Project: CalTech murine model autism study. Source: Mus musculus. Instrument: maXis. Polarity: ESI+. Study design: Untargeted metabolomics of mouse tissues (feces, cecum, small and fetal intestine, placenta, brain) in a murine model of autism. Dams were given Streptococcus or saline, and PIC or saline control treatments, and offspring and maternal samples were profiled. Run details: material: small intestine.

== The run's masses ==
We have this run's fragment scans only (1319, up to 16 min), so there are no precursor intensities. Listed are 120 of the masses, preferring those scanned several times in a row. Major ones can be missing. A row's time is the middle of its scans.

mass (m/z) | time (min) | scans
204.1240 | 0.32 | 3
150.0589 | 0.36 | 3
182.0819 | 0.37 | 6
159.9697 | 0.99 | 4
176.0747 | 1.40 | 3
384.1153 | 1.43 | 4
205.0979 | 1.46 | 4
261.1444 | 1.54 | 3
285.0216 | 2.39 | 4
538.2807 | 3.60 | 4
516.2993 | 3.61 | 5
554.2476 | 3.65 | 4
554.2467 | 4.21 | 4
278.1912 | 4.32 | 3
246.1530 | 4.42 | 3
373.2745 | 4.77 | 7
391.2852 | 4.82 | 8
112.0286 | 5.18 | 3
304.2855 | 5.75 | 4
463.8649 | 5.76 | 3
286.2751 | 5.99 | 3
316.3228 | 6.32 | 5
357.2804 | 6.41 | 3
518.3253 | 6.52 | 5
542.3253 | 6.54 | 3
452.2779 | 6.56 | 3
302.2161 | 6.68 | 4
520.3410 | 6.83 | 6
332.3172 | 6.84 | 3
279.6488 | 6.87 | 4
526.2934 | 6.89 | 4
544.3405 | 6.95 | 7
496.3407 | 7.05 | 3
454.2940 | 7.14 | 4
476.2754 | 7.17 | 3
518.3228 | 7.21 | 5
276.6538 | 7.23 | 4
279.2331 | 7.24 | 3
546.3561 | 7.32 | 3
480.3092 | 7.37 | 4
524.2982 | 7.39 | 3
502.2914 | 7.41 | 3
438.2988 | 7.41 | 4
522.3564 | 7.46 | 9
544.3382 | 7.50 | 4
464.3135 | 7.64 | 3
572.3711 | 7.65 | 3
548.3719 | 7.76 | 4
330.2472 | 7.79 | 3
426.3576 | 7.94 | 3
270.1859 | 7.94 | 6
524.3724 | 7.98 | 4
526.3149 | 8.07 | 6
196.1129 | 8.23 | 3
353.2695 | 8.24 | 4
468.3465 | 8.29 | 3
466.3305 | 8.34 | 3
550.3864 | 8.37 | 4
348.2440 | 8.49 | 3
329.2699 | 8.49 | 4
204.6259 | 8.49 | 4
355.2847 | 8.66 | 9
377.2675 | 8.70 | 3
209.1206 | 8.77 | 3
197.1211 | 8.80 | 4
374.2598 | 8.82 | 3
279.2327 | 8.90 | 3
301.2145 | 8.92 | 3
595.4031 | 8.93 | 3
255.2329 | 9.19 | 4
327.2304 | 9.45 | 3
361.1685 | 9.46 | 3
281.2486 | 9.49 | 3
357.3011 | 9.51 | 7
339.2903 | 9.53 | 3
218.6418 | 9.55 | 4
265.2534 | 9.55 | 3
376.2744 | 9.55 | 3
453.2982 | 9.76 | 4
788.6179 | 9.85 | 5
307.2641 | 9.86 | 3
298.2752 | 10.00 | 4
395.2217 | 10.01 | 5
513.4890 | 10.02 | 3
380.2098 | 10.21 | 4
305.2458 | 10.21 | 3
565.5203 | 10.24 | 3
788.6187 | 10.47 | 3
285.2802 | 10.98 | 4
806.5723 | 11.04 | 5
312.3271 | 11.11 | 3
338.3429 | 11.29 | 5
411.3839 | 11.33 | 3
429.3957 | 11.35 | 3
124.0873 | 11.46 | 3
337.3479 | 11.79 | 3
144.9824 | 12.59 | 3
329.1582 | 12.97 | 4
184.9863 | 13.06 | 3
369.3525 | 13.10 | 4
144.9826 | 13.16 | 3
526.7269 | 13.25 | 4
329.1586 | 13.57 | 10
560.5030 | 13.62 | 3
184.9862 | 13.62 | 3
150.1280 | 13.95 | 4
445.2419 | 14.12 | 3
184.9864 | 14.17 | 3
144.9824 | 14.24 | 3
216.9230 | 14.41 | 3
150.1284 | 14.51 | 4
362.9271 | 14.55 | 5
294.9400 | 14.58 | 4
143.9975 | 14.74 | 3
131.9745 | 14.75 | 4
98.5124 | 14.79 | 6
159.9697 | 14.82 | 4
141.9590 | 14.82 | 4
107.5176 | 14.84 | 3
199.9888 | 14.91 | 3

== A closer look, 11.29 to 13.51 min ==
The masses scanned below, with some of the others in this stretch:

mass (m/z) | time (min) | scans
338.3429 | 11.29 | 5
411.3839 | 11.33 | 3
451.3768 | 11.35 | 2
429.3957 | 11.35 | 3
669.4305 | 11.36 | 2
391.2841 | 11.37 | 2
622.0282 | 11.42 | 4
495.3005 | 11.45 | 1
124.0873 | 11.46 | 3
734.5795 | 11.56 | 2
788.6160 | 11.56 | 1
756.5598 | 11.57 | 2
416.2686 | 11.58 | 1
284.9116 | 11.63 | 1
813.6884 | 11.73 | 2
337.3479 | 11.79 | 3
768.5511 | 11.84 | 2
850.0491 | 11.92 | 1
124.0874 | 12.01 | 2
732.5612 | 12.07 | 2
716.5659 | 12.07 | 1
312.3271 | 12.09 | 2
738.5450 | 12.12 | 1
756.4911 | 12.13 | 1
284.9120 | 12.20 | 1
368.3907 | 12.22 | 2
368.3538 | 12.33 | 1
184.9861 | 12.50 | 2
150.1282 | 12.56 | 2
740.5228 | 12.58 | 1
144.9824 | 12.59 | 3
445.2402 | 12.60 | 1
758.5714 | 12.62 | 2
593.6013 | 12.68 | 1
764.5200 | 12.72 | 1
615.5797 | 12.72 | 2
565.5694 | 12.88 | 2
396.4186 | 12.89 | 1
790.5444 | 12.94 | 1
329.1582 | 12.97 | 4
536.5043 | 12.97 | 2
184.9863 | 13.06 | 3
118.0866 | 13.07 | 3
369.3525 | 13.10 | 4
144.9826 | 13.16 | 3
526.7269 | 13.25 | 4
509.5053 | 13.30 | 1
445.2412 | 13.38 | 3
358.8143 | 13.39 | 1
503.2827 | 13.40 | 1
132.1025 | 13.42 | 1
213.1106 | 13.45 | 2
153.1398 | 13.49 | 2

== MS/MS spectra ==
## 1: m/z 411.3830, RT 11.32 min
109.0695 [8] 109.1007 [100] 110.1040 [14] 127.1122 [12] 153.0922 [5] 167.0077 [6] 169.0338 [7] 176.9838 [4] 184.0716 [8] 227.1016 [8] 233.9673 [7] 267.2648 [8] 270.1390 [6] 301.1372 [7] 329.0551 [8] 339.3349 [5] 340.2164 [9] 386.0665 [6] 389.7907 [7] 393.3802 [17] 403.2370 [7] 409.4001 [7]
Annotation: Composition C26H51O3+; not identified further. This scan alone may not settle the call.
Fragment ions:
  m/z 109.1007 C8H13+
  m/z 127.1122 C8H15O+
  m/z 153.0922 C9H13O2+

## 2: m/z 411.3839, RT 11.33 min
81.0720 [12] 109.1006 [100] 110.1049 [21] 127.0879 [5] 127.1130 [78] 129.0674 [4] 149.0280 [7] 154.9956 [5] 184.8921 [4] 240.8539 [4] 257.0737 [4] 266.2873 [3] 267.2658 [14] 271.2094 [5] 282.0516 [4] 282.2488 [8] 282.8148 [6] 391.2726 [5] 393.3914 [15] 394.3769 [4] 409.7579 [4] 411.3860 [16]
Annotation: Composition C26H51O3+; not identified further. This scan alone may not settle the call.
Fragment ions:
  m/z 109.1006 C8H13+
  m/z 127.1130 C8H15O+
  m/z 411.3860 C26H51O3+ precursor

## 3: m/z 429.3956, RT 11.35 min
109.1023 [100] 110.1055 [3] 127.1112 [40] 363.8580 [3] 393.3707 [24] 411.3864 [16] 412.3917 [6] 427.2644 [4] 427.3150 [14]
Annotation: Best ion formula, uncertain: C26H53O4+. This scan alone may not settle the call.
Fragment ions:
  m/z 109.1023 C8H13+
  m/z 411.3864 C26H51O3+ loss of H2O

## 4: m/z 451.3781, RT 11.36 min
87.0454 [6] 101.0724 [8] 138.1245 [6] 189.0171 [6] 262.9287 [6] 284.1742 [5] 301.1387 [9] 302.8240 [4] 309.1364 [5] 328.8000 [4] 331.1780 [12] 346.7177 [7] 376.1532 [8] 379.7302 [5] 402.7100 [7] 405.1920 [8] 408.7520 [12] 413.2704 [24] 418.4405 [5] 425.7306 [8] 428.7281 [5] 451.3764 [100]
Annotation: Best ion formula, uncertain: C26H52NaO4+. This ion alone may not settle the call.

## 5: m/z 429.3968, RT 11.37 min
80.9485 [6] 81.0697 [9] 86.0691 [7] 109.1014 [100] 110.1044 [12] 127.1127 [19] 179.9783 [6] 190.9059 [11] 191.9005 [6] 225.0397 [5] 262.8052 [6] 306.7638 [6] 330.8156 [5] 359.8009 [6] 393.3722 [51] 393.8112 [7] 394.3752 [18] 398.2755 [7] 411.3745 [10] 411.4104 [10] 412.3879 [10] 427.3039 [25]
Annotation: Best ion formula, uncertain: C26H53O4+. This scan alone may not settle the call.

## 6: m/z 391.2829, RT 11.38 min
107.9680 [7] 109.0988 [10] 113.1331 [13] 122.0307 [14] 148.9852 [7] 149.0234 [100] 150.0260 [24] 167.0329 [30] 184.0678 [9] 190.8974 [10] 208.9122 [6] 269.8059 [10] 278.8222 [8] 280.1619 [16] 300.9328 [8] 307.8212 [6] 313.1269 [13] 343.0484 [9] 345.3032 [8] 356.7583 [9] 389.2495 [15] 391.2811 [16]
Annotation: Best ion formula, uncertain: C22H40NaO4+.

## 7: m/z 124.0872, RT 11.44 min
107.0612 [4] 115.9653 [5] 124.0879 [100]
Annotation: Ion C6H10N3+, likely [M+H]+ of C6H9N3; structure open.

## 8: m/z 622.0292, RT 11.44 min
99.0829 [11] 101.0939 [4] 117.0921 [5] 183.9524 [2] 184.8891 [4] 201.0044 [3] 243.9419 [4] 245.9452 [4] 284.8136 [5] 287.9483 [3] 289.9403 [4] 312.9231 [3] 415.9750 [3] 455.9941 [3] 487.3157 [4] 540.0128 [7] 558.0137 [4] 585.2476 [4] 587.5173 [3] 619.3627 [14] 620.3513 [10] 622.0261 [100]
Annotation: Neutral losses: CH2O2 + H2O to 558.0137. By mass alone: 117.0921 C6H13O2+. Formula: undetermined. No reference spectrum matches.

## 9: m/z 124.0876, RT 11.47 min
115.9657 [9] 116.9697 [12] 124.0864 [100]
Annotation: Best ion formula, uncertain: C6H10N3+.

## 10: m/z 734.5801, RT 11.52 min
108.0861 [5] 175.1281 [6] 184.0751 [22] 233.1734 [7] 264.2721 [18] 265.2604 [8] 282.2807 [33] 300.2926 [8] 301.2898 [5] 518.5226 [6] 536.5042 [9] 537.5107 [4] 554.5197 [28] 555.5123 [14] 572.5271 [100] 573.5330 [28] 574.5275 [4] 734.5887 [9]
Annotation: Ion C40H80NO10+, likely [M+H]+ of C40H79NO10; structure open. This scan alone may not settle the call.
Fragment ions:
  m/z 282.2807 C18H36NO+
  m/z 301.2898 C22H37+
  m/z 536.5042 C34H66NO3+ loss of C6H14O7
  m/z 572.5271 C34H70NO5+ loss of C6H10O5
  m/z 734.5887 C40H80NO10+ precursor

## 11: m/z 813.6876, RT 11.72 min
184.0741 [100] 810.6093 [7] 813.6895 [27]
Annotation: Ion C47H94N2O6P+, likely [M+H]+ of C47H93N2O6P; structure open. Likely class: Sphingolipids.
Fragment ions:
  m/z 184.0741 C5H15NO4P+
  m/z 813.6895 C47H94N2O6P+ precursor

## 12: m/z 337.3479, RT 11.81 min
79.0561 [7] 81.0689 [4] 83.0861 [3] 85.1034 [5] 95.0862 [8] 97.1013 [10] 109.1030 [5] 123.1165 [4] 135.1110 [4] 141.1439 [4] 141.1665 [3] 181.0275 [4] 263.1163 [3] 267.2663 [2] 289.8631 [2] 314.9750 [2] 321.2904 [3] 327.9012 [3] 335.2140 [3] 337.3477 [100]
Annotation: Best ion formula, uncertain: C23H45O+. This scan alone may not settle the call.

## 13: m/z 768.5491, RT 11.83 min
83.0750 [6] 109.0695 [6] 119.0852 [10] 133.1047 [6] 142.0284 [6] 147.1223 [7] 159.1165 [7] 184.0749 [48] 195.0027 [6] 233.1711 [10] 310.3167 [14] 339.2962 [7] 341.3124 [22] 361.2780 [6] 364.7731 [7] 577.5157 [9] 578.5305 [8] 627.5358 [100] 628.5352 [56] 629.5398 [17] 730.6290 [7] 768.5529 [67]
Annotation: By mass alone: 119.0852 C9H11+. Formula: undetermined. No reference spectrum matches.

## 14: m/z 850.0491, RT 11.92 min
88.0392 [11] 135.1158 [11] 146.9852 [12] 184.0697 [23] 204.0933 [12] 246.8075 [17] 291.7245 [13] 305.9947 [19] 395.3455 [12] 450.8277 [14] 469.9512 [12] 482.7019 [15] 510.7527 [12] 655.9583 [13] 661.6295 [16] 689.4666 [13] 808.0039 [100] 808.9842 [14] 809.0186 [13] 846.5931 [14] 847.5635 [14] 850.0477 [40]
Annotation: Neutral losses: C3H6 to 808.0039. By mass alone: 88.0392 C3H6NO2+. Formula: undetermined. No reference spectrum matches.

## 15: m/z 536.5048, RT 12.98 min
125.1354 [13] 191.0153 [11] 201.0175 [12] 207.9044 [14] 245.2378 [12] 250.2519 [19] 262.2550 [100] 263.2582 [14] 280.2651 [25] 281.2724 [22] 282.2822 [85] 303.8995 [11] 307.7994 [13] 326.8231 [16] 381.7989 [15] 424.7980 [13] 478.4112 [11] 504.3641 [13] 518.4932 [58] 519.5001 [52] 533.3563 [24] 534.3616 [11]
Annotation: Ion C34H66NO3+, likely [M+H]+ of C34H65NO3; structure open.

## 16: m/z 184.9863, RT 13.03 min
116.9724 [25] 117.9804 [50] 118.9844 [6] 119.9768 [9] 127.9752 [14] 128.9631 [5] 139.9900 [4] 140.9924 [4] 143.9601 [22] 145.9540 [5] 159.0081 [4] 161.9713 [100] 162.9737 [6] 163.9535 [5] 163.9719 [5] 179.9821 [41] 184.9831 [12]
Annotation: Likely inorganic or metal-containing ion.

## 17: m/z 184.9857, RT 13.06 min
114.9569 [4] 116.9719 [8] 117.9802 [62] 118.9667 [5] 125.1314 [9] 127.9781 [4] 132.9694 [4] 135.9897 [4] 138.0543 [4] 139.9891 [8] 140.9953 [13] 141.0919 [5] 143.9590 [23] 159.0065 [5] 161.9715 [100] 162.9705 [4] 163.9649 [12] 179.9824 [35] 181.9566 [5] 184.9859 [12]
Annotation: Likely inorganic or metal-containing ion.

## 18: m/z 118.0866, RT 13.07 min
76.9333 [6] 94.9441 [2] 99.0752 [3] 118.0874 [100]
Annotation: Composition C5H12NO2+; not identified further.

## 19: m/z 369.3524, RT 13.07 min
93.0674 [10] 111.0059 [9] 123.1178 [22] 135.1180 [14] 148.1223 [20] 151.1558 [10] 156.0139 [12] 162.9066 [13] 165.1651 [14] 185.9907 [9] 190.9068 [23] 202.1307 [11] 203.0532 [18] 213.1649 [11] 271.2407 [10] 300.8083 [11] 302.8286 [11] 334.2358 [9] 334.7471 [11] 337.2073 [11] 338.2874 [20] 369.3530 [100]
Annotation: Composition C27H45+; not identified further. This scan alone may not settle the call.

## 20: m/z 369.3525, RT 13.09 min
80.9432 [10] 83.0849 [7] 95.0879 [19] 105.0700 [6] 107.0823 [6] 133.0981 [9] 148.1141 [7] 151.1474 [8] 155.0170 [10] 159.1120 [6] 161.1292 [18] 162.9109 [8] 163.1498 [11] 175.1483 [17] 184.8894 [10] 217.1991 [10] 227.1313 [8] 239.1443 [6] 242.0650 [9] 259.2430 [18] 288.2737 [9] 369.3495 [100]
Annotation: By mass alone: 161.1292 C7H17N2O2+, 105.0700 C8H9+. Formula: undetermined. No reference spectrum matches.

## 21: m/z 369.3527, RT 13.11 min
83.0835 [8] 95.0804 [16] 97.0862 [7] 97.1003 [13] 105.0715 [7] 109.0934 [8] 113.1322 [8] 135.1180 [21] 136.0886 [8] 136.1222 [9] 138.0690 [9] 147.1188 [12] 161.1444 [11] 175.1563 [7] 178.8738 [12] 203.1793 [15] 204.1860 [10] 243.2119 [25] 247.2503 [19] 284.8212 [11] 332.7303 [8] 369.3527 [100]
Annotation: Best ion formula, uncertain: C27H45+.

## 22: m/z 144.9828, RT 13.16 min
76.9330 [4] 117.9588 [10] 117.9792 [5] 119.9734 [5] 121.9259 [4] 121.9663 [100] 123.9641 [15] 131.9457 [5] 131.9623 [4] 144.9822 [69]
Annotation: Likely inorganic or metal-containing ion.

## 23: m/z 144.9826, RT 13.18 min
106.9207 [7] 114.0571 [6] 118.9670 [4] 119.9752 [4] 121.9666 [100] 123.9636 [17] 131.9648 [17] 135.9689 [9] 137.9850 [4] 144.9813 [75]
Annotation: Likely inorganic or metal-containing ion.

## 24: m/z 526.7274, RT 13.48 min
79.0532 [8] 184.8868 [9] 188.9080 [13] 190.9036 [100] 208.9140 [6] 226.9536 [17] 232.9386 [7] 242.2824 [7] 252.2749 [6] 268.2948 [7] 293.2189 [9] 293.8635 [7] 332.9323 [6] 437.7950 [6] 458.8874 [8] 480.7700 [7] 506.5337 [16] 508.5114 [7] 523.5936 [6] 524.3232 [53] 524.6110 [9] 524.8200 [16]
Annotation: Likely inorganic or metal-containing ion.

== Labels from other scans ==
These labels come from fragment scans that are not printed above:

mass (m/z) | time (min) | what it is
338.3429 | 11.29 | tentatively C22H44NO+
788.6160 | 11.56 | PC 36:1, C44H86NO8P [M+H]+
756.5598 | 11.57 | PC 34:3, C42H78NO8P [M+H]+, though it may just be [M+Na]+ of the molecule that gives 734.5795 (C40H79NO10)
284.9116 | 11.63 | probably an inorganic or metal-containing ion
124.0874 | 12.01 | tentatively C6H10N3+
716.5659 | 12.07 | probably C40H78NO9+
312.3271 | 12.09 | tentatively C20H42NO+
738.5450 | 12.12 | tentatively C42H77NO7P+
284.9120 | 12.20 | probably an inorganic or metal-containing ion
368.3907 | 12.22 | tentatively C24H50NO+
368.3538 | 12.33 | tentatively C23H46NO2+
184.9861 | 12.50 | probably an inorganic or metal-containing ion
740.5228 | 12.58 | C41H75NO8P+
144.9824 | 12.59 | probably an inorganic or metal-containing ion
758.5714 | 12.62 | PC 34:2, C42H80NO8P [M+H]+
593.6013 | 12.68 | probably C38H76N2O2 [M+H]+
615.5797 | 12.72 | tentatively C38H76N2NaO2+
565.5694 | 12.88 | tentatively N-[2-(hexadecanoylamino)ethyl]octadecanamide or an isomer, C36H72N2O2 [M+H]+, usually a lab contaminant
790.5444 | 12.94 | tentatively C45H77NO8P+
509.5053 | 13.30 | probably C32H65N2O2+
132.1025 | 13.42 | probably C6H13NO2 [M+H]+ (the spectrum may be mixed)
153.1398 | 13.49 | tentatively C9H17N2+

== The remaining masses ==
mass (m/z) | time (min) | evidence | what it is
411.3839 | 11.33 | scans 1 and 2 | probably C26H51O3+
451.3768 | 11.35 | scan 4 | tentatively C26H52NaO4+
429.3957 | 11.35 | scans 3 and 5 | tentatively C26H53O4+
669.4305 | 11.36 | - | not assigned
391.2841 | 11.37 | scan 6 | tentatively C22H40NaO4+
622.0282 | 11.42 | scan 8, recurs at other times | not assigned (perhaps background, or a peak's tail)
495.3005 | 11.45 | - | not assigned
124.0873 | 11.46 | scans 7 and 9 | probably C6H9N3 [M+H]+
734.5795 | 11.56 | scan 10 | probably C40H79NO10 [M+H]+
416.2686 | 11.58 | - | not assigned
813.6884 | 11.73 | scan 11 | probably C47H93N2O6P [M+H]+
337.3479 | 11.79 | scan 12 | tentatively C23H45O+
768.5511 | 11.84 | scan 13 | not assigned
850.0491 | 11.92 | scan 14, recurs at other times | not assigned (perhaps background, or a peak's tail)
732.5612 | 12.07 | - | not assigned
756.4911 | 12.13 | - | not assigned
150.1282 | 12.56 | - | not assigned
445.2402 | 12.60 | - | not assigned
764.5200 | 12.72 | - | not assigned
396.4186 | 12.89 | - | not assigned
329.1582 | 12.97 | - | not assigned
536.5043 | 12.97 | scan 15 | probably C34H65NO3 [M+H]+
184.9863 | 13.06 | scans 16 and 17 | probably an inorganic or metal-containing ion
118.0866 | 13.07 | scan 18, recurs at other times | probably C5H12NO2+ (perhaps background, or a peak's tail)
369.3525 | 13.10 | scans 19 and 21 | probably C27H45+
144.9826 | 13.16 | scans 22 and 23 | probably an inorganic or metal-containing ion
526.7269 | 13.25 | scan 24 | probably an inorganic or metal-containing ion
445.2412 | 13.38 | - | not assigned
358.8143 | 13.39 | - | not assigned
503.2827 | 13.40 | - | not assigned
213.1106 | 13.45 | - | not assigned